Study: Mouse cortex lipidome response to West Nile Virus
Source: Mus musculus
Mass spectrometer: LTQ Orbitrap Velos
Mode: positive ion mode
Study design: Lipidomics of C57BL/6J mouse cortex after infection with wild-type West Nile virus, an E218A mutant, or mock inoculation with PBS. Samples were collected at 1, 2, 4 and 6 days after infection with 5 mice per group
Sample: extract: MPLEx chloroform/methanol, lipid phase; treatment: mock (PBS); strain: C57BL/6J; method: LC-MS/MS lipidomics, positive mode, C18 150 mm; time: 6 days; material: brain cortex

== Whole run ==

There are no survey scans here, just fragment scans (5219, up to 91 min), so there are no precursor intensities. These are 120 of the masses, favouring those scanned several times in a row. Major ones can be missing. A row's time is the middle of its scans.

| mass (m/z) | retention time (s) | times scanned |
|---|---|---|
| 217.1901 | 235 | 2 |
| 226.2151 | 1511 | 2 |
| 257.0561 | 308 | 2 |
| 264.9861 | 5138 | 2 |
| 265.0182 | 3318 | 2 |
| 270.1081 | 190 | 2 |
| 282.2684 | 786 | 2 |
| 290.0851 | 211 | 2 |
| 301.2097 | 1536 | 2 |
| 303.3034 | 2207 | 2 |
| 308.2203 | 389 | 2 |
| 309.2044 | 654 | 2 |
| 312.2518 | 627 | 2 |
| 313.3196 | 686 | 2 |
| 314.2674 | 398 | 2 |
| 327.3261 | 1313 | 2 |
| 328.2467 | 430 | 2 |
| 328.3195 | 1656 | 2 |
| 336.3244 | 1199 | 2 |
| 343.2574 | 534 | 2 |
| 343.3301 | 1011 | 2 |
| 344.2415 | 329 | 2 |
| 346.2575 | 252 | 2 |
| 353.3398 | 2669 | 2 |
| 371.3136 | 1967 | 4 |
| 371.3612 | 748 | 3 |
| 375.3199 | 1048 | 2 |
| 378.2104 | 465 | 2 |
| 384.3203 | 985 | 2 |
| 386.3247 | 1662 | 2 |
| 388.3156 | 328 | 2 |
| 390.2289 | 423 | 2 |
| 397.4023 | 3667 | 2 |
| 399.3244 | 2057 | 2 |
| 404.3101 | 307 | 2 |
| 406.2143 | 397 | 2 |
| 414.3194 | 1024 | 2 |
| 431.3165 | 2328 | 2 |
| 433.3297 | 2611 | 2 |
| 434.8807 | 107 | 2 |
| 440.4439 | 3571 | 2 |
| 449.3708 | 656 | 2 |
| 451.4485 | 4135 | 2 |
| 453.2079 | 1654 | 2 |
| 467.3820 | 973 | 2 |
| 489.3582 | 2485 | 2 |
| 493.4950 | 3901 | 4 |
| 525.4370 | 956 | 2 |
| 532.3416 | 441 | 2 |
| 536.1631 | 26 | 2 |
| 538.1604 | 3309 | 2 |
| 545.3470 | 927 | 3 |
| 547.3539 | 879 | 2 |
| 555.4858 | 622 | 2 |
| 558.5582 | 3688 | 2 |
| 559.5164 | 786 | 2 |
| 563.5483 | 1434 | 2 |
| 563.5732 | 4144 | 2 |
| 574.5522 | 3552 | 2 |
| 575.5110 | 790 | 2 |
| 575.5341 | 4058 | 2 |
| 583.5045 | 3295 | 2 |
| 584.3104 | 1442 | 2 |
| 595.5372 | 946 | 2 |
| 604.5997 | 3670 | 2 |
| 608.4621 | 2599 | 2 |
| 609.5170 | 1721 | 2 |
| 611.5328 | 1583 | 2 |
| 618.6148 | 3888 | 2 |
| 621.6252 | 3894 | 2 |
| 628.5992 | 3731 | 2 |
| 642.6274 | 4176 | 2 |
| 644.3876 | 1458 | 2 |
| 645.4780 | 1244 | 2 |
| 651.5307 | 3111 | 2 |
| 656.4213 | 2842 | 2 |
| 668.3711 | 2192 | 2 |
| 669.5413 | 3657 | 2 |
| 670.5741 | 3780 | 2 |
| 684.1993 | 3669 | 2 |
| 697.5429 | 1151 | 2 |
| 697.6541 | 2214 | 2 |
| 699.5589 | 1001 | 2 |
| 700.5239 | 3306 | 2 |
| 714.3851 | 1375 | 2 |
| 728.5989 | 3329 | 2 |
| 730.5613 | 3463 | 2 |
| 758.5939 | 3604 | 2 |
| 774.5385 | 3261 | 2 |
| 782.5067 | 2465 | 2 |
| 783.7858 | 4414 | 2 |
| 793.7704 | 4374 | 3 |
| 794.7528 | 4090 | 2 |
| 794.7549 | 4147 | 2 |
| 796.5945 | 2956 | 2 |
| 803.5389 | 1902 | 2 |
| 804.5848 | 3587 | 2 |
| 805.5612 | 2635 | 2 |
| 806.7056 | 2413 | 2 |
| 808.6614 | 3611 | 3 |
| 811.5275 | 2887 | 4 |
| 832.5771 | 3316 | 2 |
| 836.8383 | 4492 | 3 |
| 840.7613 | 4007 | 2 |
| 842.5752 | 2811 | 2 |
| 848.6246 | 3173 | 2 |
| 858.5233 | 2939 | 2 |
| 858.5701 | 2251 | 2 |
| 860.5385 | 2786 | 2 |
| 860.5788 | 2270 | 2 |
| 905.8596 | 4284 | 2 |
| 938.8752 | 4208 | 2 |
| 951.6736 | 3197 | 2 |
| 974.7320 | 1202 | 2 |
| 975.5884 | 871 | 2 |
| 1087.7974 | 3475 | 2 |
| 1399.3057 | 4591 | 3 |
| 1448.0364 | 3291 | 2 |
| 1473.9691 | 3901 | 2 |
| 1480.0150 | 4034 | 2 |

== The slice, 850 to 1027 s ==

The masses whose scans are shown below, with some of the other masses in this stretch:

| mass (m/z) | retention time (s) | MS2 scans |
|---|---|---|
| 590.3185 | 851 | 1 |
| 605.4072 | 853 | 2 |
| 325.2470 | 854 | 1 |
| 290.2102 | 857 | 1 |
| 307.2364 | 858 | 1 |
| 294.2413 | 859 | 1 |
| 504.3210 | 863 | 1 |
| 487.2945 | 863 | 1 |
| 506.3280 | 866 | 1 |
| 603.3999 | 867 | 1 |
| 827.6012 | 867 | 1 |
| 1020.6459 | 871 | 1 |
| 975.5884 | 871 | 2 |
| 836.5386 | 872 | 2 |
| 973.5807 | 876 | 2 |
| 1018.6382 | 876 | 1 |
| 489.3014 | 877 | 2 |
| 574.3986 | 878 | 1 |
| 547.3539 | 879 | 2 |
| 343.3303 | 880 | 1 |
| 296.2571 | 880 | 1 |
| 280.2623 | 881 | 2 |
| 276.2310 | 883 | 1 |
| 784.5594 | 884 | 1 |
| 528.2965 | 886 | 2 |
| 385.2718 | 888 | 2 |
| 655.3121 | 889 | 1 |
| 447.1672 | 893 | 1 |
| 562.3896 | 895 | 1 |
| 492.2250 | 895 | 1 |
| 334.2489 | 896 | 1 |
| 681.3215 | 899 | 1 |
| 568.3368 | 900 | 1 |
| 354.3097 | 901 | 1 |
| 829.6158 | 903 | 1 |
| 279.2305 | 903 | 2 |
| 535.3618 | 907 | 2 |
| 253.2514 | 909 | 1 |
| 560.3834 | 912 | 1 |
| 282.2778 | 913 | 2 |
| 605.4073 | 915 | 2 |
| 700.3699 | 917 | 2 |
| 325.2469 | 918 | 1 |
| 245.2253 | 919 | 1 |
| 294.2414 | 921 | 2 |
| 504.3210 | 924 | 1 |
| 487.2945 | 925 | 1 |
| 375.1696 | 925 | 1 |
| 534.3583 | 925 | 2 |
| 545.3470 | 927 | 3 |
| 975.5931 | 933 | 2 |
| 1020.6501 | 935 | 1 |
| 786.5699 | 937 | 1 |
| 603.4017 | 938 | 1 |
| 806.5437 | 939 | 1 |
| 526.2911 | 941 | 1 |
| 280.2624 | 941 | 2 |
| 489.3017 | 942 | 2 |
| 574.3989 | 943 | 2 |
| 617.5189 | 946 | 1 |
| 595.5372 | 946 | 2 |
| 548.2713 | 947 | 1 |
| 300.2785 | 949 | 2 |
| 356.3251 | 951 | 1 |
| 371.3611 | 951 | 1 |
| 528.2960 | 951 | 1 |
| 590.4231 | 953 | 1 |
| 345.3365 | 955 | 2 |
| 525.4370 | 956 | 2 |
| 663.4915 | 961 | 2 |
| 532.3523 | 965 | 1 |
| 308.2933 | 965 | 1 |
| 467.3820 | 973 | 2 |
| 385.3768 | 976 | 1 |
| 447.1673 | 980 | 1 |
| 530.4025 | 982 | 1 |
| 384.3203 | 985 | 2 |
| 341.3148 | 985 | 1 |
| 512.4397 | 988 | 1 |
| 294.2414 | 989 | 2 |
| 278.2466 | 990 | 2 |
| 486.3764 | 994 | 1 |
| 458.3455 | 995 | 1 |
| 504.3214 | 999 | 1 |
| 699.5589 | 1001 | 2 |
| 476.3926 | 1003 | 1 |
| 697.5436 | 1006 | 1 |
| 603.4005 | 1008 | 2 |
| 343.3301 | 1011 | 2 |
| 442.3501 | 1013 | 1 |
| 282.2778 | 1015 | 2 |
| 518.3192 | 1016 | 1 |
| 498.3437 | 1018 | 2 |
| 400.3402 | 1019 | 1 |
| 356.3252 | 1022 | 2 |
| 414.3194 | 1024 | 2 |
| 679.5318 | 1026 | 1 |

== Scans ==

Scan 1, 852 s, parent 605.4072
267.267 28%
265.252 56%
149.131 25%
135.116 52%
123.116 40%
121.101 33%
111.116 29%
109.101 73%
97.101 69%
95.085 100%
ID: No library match. Candidate ion formulas, none certain: C41H53N2O2+ 0.14. Small ions: 135.116 C10H15+, 123.116 C9H15+, 121.101 C9H13+, 111.116 C8H15+, 109.101 C8H13+, 97.101 C7H13+, 95.085 C7H11+.

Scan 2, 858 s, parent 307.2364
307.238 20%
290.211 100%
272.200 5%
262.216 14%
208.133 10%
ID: Composition C18H31N2O2+; not identified further.
Peak assignments:
  m/z 208.133 C12H18NO2+
  m/z 262.216 C17H28NO+
  m/z 272.200 C18H26NO+
  m/z 290.211 C18H28NO2+
  m/z 307.238 precursor

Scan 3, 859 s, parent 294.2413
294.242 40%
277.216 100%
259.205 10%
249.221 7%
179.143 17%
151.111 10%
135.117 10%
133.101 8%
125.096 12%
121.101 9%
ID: Composition C18H32NO2+; not identified further.
Peak assignments:
  m/z 121.101 C9H13+
  m/z 125.096 C8H13O+
  m/z 133.101 C10H13+
  m/z 135.117 C10H15+
  m/z 151.111 C10H15O+
  m/z 179.143 C12H19O+
  m/z 249.221 C17H29O+
  m/z 259.205 C18H27O+
  m/z 277.216 C18H29O2+
  m/z 294.242 precursor

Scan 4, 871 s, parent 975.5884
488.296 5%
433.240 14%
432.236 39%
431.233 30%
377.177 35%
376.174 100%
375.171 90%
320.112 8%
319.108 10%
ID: Ion formula probably C58H87O8P2+. The selected precursor is its M+2 isotope peak.

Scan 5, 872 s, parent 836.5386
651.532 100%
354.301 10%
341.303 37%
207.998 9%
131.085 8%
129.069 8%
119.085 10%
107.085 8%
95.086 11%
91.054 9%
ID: Level 3: PS 40:6 | C46H78NO10P | [M+H]+. Only the total of carbons and double bonds is known.
Peak assignments:
  m/z 91.054 C7H7+
  m/z 95.086 C7H11+
  m/z 107.085 C8H11+
  m/z 119.085 C9H11+
  m/z 129.069 C10H9+
  m/z 131.085 C10H11+
  m/z 341.303 C21H41O3+

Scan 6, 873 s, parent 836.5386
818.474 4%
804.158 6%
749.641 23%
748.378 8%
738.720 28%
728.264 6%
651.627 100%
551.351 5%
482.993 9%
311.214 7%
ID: Composition C46H79NO10P+; not identified further. A better scan would help confirm this. Some main peaks are unassigned, so the spectrum may be mixed.

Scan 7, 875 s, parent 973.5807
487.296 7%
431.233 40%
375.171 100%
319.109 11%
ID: Ion formula probably C58H87O8P2+.
Peak assignments:
  m/z 319.109 C17H20O4P+
  m/z 375.171 C21H28O4P+

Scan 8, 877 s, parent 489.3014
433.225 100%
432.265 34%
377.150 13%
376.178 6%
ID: Ion formula probably C29H44O4P+. The selected precursor is its M+2 isotope peak.

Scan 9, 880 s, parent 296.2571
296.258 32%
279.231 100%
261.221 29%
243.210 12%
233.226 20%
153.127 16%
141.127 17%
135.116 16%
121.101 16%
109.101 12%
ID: Composition C18H34NO2+; not identified further.
Peak assignments:
  m/z 109.101 C8H13+
  m/z 121.101 C9H13+
  m/z 135.116 C10H15+
  m/z 141.127 C9H17O+
  m/z 153.127 C10H17O+
  m/z 233.226 C17H29+
  m/z 243.210 C18H27+
  m/z 261.221 C18H29O+
  m/z 279.231 C18H31O2+
  m/z 296.258 precursor

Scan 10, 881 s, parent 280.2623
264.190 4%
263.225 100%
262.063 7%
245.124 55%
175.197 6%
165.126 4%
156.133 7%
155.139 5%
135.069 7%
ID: Ion formula probably C18H34NO+.

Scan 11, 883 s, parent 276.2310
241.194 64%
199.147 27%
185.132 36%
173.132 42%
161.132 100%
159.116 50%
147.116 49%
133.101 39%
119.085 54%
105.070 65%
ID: Composition C18H30NO+; not identified further.
Peak assignments:
  m/z 105.070 C8H9+
  m/z 119.085 C9H11+
  m/z 133.101 C10H13+
  m/z 147.116 C11H15+
  m/z 159.116 C12H15+
  m/z 161.132 C12H17+
  m/z 173.132 C13H17+
  m/z 199.147 C15H19+
  m/z 241.194 C18H25+

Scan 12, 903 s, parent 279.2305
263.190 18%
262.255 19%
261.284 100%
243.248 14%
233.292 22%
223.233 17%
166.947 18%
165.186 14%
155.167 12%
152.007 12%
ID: Composition C18H31O2+; not identified further. A better scan would help confirm this. Some main peaks are unassigned, so the spectrum may be mixed.

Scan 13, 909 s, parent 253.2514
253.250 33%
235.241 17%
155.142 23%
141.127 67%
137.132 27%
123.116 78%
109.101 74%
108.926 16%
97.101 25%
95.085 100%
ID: Composition C17H33O+; not identified further.
Peak assignments:
  m/z 95.085 C7H11+
  m/z 97.101 C7H13+
  m/z 109.101 C8H13+
  m/z 123.116 C9H15+
  m/z 137.132 C10H17+
  m/z 141.127 C9H17O+
  m/z 155.142 C10H19O+
  m/z 235.241 C17H31+
  m/z 253.250 precursor

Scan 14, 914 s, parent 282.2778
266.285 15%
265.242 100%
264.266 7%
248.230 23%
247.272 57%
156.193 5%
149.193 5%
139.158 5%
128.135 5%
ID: Ion formula probably C18H36NO+.

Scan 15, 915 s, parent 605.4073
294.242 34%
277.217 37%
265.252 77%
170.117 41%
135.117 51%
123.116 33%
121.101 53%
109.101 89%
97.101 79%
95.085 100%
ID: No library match. No confident formula. Small ions: 170.117 C9H16NO2+, 135.117 C10H15+, 123.116 C9H15+, 121.101 C9H13+, 109.101 C8H13+, 97.101 C7H13+, 95.085 C7H11+.

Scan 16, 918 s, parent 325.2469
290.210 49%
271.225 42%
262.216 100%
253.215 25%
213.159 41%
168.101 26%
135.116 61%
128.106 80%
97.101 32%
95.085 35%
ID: Composition C18H33N2O3+; not identified further.
Peak assignments:
  m/z 95.085 C7H11+
  m/z 97.101 C7H13+
  m/z 128.106 C7H14NO+
  m/z 135.116 C10H15+
  m/z 168.101 C9H14NO2+
  m/z 213.159 C11H21N2O2+
  m/z 253.215 C16H29O2+
  m/z 262.216 C17H28NO+
  m/z 271.225 C16H31O3+
  m/z 290.210 C18H28NO2+

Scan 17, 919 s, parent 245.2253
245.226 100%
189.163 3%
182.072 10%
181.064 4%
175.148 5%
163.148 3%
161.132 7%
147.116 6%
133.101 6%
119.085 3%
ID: Ion formula probably C18H29+.
Peak assignments:
  m/z 119.085 C9H11+
  m/z 133.101 C10H13+
  m/z 147.116 C11H15+
  m/z 161.132 C12H17+
  m/z 163.148 C12H19+
  m/z 175.148 C13H19+
  m/z 189.163 C14H21+
  m/z 245.226 precursor
Ranked candidates for C18H30O [M+H-H2O]+:
  octadeca-7,9,12,15-tetraen-6-ol, CCC=CCC=CCC=CC=CC(O)CCCCC 0.09
  octadeca-3,6,10,12-tetraen-9-ol, CCC=CCC=CCC(O)C=CC=CCCCCC 0.08
  something else 0.83

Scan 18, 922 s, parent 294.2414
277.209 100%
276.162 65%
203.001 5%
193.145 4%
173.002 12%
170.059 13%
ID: Ion formula probably C18H32NO2+. Some main peaks are unassigned, so the spectrum may be mixed.

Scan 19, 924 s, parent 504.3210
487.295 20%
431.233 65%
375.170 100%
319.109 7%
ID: Ion formula probably C29H47NO4P+.
Peak assignments:
  m/z 319.109 C17H20O4P+
  m/z 375.170 C21H28O4P+
  m/z 431.233 C25H36O4P+
  m/z 487.295 C29H44O4P+
Ranked candidates for C29H43O4P [M+NH4]+:
  CC(C)(C)c1cc2c(c(C(C)(C)C)c1)OP(=O)(O)Oc1c(cc(C(C)(C)C)cc1C(C)(C)C)C2 0.47
  something else 0.53

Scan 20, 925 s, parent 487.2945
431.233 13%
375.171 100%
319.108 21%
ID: Tentatively CC(C)(C)c1cc2c(c(C(C)(C)C)c1)OP(=O)(O)Oc1c(cc(C(C)(C)C)cc1C(C)(C)C)C2 (C29H43O4P, [M+H]+). Likely class: Organic phosphoric acids and derivatives.
Peak assignments:
  m/z 319.108 C17H20O4P+
  m/z 375.171 C21H28O4P+
  m/z 431.233 C25H36O4P+
Ranked candidates for C29H43O4P [M+H]+:
  CC(C)(C)c1cc2c(c(C(C)(C)C)c1)OP(=O)(O)Oc1c(cc(C(C)(C)C)cc1C(C)(C)C)C2 0.54
  CC(C)(C)c1ccc2c(C(C)(C)C)c1Cc1c(C(C)(C)C)ccc(c1C(C)(C)C)OP(=O)(O)O2 0.04
  COP1(=O)Oc2c(cc(C(C)(C)C)cc2C(C)(C)C)-c2cc(C(C)(C)C)cc(C(C)(C)C)c2O1 0.04
  CC(C)(C)c1cc2c(c(C(C)(C)C)c1)Cc1c(cc(C(C)(C)C)cc1C(C)(C)C)OP(=O)(O)O2 0.04
  something else 0.34

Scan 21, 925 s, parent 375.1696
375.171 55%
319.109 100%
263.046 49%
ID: Ion formula probably C21H28O4P+. Possibly formed in the source.
Peak assignments:
  m/z 263.046 C13H12O4P+
  m/z 319.109 C17H20O4P+
  m/z 375.171 precursor

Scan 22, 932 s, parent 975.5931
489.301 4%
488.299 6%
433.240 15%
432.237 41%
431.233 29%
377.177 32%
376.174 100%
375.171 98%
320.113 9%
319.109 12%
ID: Ion formula probably C58H87O8P2+. The selected precursor is its M+2 isotope peak.

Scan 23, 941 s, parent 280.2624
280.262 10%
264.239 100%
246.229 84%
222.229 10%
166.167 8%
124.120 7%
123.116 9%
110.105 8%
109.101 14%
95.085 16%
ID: Composition C18H34NO+; not identified further. A better scan would help confirm this. Some main peaks are unassigned, so the spectrum may be mixed.

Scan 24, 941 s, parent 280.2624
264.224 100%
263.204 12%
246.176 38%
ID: Composition C18H34NO+; not identified further. A better scan would help confirm this. Some main peaks are unassigned, so the spectrum may be mixed.

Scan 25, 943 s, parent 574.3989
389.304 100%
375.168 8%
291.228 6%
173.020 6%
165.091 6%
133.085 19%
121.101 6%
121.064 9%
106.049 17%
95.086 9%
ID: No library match. No confident formula. Small ions: 121.101 C9H13+, 106.049 C3H8NO3+, 95.086 C7H11+.

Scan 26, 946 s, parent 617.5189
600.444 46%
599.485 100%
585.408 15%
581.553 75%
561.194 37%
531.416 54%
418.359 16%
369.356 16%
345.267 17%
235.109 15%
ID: Composition C36H70N2NaO4+; not identified further. This ion alone may not settle the call.

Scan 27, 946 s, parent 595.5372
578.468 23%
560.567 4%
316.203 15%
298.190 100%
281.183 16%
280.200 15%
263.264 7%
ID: Composition C36H71N2O4+; not identified further. A better scan would help confirm this.

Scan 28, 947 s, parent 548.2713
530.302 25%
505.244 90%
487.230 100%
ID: Composition C27H44NNaO7P+; not identified further. A better scan would help confirm this. Some main peaks are unassigned, so the spectrum may be mixed.

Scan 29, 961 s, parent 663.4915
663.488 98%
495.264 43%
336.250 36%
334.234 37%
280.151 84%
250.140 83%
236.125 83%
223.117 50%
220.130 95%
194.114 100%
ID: Ion formula probably C36H68N2NaO7+.
Peak assignments:
  m/z 194.114 C9H17NNaO2+
  m/z 220.130 C11H19NNaO2+
  m/z 223.117 C9H19O6+
  m/z 236.125 C11H19NNaO3+
  m/z 250.140 C12H21NNaO3+
  m/z 280.151 C13H23NNaO4+
  m/z 334.234 C18H33NNaO3+
  m/z 336.250 C18H35NNaO3+
  m/z 663.488 precursor

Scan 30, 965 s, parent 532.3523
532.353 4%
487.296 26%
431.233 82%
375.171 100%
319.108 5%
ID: Formula C31H50NO4P ([M+H]+), rings plus double bonds: 8. No structure assigned.
Peak assignments:
  m/z 319.108 C17H20O4P+
  m/z 375.171 C21H28O4P+
  m/z 431.233 C25H36O4P+
  m/z 487.296 C29H44O4P+
  m/z 532.353 precursor

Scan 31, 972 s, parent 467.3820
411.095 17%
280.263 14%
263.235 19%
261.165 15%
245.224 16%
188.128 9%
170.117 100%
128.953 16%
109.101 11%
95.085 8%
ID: Ion formula probably C27H51N2O4+.
Peak assignments:
  m/z 95.085 C7H11+
  m/z 109.101 C8H13+
  m/z 170.117 C9H16NO2+
  m/z 188.128 C9H18NO3+
  m/z 263.235 C18H31O+
  m/z 280.263 C18H34NO+

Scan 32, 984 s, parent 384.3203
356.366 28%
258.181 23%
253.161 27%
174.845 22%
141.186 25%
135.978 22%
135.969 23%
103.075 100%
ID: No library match. Candidate ion formulas, none certain: C21H42N3O3+ 0.09. Small ions: 103.075 C5H11O2+.

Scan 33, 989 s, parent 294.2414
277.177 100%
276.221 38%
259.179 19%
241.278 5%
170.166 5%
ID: Composition C18H32NO2+; not identified further. A better scan would help confirm this. Some main peaks are unassigned, so the spectrum may be mixed.

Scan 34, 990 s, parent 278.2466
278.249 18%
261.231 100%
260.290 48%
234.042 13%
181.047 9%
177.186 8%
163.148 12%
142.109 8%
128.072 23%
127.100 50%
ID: Composition C18H32NO+; not identified further. A better scan would help confirm this. Some main peaks are unassigned, so the spectrum may be mixed.

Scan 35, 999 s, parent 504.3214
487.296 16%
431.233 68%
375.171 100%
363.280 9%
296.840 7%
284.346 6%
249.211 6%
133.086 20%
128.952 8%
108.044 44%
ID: Ion formula probably C29H47NO4P+.
Peak assignments:
  m/z 375.171 C21H28O4P+
  m/z 431.233 C25H36O4P+
  m/z 487.296 C29H44O4P+

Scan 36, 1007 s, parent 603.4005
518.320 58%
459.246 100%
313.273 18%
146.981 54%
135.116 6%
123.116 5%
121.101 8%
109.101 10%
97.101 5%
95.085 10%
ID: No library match. No confident formula. Small ions: 135.116 C10H15+, 121.101 C9H13+, 109.101 C8H13+, 97.101 C7H13+, 95.085 C7H11+.

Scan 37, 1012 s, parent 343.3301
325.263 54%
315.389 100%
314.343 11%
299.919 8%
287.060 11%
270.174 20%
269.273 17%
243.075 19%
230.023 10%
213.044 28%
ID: Ion formula probably C20H43N2O2+. A better scan would help confirm this. Some main peaks are unassigned, so the spectrum may be mixed.

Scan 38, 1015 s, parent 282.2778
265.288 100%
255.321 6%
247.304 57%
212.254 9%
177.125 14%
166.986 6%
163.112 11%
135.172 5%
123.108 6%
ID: Ion formula probably C18H36NO+. Some main peaks are unassigned, so the spectrum may be mixed.

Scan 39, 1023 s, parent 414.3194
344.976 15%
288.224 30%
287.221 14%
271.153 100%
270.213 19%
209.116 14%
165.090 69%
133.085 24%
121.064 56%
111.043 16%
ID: C23H44NO5+; most likely C23H40O5 as [M+NH4]+. No structure assigned.
Peak assignments:
  m/z 111.043 C6H7O2+
  m/z 121.064 C8H9O+
  m/z 165.090 C10H13O2+
  m/z 209.116 C12H17O3+
  m/z 271.153 C14H23O5+
  m/z 287.221 C16H31O4+
Ranked candidates for C23H40O5 [M+NH4]+:
  CCCCCCC(C)(C)c1ccc(OCCOCCOCCOCCO)cc1 0.18
  something else 0.82

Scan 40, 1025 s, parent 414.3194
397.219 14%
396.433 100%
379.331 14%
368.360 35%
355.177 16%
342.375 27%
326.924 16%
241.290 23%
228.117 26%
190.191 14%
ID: Composition C23H44NO5+; not identified further. A better scan would help confirm this.

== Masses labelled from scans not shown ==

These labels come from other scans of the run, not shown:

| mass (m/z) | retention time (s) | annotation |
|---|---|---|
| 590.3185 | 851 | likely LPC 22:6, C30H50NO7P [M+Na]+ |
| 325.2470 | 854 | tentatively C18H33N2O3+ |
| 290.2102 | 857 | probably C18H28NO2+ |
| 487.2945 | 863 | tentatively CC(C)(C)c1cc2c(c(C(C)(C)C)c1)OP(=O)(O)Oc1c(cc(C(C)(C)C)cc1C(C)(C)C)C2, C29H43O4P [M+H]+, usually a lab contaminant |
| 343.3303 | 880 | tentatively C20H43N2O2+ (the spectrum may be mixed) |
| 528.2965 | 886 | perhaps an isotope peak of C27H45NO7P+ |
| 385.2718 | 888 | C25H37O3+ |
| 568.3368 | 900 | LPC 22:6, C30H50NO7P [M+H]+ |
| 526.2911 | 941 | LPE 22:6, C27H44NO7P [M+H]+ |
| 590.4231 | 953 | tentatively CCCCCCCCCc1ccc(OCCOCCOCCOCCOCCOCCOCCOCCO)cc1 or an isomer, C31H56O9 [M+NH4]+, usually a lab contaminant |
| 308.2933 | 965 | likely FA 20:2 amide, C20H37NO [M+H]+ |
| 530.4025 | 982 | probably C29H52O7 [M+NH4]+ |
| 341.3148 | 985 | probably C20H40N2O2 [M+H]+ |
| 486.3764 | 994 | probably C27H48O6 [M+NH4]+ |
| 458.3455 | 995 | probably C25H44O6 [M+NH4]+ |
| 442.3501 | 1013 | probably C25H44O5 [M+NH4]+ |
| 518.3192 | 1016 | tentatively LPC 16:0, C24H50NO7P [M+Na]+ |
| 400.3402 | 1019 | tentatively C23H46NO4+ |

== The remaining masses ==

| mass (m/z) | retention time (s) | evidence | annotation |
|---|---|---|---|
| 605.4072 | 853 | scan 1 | unassigned |
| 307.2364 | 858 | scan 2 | C18H31N2O2+ |
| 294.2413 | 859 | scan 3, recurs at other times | C18H32NO2+ (perhaps background, or a peak's tail) |
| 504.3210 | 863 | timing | probably [M+NH4]+ of the molecule that gives 487.2945 (C29H43O4P), usually a lab contaminant |
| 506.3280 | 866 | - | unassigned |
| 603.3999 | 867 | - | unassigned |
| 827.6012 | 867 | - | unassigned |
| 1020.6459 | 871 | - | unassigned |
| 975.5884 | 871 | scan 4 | perhaps an isotope peak of C58H87O8P2+ |
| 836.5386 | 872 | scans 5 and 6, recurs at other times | PS 40:6, C46H78NO10P [M+H]+ (perhaps background, or a peak's tail) |
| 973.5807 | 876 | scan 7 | tentatively C58H87O8P2+ |
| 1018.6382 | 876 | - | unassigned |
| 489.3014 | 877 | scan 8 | perhaps an isotope peak of C29H44O4P+ |
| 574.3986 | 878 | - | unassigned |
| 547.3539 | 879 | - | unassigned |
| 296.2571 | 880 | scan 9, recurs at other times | C18H34NO2+ (perhaps background, or a peak's tail) |
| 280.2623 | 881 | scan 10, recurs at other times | tentatively C18H34NO+ (perhaps background, or a peak's tail) |
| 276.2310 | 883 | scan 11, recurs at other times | C18H30NO+ (perhaps background, or a peak's tail) |
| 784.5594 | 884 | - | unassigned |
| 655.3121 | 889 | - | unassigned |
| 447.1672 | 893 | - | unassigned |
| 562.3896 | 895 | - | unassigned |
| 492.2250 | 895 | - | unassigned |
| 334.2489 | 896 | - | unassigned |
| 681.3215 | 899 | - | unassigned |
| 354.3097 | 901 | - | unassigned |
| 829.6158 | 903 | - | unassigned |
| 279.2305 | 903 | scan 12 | probably C18H31O2+ (the spectrum may be mixed) |
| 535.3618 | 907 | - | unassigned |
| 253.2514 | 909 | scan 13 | C17H33O+ |
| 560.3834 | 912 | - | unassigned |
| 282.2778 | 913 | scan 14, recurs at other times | tentatively C18H36NO+ (perhaps background, or a peak's tail) |
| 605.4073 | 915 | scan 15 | unassigned |
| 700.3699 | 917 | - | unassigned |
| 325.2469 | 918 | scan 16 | C18H33N2O3+ |
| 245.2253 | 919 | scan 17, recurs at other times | tentatively C18H29+ (perhaps background, or a peak's tail) |
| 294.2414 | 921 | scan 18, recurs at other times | tentatively C18H32NO2+ (the spectrum may be mixed) (perhaps background, or a peak's tail) |
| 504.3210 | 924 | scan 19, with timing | probably [M+NH4]+ of the molecule that gives 487.2945 (C29H43O4P), usually a lab contaminant |
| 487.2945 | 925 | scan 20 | tentatively CC(C)(C)c1cc2c(c(C(C)(C)C)c1)OP(=O)(O)Oc1c(cc(C(C)(C)C)cc1C(C)(C)C)C2, C29H43O4P [M+H]+, usually a lab contaminant |
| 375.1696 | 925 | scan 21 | tentatively C21H28O4P+ |
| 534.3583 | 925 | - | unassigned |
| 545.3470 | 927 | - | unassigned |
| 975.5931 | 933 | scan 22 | perhaps an isotope peak of C58H87O8P2+ |
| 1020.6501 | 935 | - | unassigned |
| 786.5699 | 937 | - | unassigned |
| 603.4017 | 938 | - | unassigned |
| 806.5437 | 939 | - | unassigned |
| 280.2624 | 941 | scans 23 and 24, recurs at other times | probably C18H34NO+ (the spectrum may be mixed) (perhaps background, or a peak's tail) |
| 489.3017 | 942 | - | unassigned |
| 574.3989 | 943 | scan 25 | unassigned |
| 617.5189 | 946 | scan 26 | probably C36H70N2NaO4+ |
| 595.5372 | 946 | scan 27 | probably C36H71N2O4+ |
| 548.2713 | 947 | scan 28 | probably C27H44NNaO7P+ (the spectrum may be mixed) |
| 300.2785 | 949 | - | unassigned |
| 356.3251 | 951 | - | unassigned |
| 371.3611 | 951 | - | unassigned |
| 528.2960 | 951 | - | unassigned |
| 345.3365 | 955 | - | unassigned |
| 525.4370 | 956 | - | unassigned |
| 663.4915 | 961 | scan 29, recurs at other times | tentatively C36H68N2NaO7+ (perhaps background, or a peak's tail) |
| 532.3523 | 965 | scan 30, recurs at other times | probably C31H50NO4P [M+H]+ (perhaps background, or a peak's tail) |
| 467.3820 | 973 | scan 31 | tentatively C27H51N2O4+ |
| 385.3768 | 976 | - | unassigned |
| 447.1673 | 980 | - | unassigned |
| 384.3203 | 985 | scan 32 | unassigned |
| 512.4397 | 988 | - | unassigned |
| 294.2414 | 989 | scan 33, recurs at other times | probably C18H32NO2+ (the spectrum may be mixed) (perhaps background, or a peak's tail) |
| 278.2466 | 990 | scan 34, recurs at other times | probably C18H32NO+ (the spectrum may be mixed) (perhaps background, or a peak's tail) |
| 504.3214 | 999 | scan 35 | tentatively C29H47NO4P+ |
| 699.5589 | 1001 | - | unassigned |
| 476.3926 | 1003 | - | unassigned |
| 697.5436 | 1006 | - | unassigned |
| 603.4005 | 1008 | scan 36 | unassigned |
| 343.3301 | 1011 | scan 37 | tentatively C20H43N2O2+ (the spectrum may be mixed) |
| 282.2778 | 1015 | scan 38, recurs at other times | tentatively C18H36NO+ (the spectrum may be mixed) (perhaps background, or a peak's tail) |
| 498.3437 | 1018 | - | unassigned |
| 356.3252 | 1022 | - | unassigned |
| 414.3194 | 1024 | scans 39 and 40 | probably C23H40O5 [M+NH4]+ |
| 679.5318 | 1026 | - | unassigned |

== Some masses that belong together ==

- At 863 s, 2 masses probably come from one molecule, tentatively CC(C)(C)c1cc2c(c(C(C)(C)C)c1)OP(=O)(O)Oc1c(cc(C(C)(C)C)cc1C(C)(C)C)C2 (C29H43O4P), usually a lab contaminant: 487.2945 [M+H]+ and 504.3210 [M+NH4]+.
- At 925 s, 2 masses probably come from one molecule, tentatively CC(C)(C)c1cc2c(c(C(C)(C)C)c1)OP(=O)(O)Oc1c(cc(C(C)(C)C)cc1C(C)(C)C)C2 (C29H43O4P), usually a lab contaminant: 487.2945 [M+H]+ and 504.3210 [M+NH4]+.